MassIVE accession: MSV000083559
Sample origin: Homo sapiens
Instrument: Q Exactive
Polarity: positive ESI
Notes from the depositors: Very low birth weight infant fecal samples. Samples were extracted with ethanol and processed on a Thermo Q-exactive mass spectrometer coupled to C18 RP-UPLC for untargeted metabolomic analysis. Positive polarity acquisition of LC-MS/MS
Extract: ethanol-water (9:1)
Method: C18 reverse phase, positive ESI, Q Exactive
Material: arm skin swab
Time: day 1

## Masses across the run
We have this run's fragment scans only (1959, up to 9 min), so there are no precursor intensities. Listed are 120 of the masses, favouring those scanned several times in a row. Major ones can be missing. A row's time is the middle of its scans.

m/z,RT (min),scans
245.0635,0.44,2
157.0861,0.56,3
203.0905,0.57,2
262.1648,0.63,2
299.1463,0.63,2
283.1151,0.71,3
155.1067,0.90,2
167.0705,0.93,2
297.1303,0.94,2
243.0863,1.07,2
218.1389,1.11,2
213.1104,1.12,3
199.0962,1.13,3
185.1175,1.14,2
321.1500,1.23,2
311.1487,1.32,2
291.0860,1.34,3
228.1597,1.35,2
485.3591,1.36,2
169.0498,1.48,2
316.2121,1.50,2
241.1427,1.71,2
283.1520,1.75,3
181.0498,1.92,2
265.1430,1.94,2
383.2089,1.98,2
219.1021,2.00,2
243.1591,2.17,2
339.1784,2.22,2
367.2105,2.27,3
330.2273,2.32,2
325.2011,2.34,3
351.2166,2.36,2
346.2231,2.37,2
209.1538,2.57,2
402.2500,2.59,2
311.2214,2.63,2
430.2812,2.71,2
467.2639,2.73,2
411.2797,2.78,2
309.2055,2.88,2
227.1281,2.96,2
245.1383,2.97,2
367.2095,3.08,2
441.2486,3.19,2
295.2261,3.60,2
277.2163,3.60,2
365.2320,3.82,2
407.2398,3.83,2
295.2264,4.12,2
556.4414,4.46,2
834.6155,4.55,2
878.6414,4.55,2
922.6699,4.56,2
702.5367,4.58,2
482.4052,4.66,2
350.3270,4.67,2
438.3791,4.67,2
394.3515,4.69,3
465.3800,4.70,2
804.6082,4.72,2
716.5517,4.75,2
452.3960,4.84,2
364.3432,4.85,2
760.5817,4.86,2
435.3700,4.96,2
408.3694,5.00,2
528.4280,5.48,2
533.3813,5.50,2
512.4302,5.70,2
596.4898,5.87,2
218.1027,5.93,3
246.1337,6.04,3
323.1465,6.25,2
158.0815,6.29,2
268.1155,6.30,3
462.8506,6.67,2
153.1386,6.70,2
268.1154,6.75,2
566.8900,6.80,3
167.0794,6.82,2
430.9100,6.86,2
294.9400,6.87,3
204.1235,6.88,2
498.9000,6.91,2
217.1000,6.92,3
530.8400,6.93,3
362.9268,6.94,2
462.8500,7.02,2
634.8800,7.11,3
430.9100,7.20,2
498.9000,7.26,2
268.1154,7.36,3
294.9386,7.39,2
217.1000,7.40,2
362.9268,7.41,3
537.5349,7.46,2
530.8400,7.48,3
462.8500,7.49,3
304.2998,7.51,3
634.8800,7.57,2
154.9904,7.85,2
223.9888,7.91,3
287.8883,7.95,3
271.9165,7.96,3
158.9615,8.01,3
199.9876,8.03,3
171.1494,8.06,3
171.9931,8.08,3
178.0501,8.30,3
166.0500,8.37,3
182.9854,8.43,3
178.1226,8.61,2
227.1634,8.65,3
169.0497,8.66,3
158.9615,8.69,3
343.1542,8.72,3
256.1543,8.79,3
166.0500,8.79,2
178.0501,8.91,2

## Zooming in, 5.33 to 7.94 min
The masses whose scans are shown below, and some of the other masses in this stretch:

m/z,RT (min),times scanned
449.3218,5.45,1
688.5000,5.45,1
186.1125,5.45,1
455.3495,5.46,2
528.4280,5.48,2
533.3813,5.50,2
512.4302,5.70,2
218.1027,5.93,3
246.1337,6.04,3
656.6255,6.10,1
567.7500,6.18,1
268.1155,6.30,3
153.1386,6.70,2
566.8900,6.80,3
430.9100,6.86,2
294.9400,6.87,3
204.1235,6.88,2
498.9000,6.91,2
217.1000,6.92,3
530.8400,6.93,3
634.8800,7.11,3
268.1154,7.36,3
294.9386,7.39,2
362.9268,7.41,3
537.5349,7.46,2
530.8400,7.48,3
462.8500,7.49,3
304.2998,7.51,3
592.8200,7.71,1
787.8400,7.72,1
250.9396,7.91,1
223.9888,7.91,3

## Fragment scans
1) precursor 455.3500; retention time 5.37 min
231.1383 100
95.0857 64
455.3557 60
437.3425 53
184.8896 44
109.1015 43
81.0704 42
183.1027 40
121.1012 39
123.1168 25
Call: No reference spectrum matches. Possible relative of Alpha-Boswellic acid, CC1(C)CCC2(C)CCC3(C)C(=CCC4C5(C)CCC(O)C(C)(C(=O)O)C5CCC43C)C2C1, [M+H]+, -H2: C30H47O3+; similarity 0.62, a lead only. Tentative formulas, best first: C30H47O3+, score 0.72. Small ions: 123.1168 C9H15+, 109.1015 C8H13+, 95.0857 C7H11+, 81.0704 C6H9+.

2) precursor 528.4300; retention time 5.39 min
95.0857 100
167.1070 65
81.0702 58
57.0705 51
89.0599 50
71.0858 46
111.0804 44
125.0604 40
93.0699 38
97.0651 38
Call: Best ion formula, uncertain: C30H58NO6+. (p = 0.75)

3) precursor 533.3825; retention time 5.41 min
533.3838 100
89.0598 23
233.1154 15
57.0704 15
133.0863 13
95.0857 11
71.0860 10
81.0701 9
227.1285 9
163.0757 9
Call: Ion C30H54NaO6+, likely [M+Na]+ of C30H54O6; structure open. A better scan would help confirm this. (p = 0.87)

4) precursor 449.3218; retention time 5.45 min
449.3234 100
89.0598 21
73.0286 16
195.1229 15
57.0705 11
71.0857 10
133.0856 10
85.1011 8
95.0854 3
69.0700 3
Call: Best ion formula, uncertain: C25H46NaO5+. A better scan would help confirm this. (p = 0.50)

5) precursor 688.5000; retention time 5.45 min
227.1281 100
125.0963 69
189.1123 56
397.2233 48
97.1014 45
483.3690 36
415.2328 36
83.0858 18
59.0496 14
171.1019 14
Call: Best ion formula, uncertain: C37H70NO10+.

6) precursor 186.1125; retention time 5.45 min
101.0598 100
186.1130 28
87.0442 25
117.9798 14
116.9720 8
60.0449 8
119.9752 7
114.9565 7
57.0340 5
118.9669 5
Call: Best ion formula, uncertain: C9H16NO3+. (p = 0.63)

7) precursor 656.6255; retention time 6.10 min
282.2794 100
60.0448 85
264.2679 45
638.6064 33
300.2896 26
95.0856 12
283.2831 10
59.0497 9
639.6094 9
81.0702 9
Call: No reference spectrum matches. No confident formula. Small ions: 95.0856 C7H11+, 81.0702 C6H9+, 60.0448 C2H6NO+, 59.0497 C3H7O+.

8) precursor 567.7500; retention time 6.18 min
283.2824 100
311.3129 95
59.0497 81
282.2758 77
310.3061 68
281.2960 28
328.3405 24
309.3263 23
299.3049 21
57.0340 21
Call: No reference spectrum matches. No confident formula. Small ions: 59.0497 C3H7O+, 57.0340 C3H5O+.

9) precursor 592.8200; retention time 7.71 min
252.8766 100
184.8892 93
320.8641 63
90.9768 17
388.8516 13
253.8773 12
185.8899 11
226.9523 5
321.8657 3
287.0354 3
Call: Reads as inorganic or metal-containing ion. (p = 0.80)

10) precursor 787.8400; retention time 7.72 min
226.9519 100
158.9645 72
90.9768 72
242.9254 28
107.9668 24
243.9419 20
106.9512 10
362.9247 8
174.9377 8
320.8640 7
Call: Probably not a sample metabolite as such: salt cluster ion, C10H10NO23Na12+. (p = 0.82)

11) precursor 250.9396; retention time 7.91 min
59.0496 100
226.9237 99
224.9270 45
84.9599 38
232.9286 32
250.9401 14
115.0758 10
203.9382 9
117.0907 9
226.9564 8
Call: Reads as inorganic or metal-containing ion. (p = 0.65)

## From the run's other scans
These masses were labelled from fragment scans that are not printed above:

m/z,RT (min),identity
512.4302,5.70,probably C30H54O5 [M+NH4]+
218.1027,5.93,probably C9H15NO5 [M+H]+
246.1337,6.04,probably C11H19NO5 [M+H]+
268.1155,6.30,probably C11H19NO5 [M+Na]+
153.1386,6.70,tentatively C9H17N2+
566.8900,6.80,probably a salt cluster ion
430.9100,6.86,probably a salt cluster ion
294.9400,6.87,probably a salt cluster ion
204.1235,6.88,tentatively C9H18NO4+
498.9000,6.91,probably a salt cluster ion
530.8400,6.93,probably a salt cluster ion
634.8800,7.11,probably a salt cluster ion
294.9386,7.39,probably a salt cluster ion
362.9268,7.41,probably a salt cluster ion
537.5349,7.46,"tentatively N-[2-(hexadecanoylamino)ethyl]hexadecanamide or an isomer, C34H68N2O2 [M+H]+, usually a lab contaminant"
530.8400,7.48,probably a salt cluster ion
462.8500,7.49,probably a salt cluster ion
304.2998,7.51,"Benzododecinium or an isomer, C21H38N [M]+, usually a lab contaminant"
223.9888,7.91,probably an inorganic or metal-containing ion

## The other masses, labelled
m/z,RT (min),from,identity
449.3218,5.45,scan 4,tentatively C25H46NaO5+
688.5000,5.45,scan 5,tentatively C37H70NO10+
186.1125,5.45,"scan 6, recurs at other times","tentatively C9H16NO3+ (perhaps background, or a peak's tail)"
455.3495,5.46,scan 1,unassigned
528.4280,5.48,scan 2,tentatively C30H58NO6+
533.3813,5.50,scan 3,probably C30H54O6 [M+Na]+
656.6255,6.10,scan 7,unassigned
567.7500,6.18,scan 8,unassigned
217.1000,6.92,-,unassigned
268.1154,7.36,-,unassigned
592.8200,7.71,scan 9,probably an inorganic or metal-containing ion
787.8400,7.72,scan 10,probably a salt cluster ion
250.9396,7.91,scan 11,probably an inorganic or metal-containing ion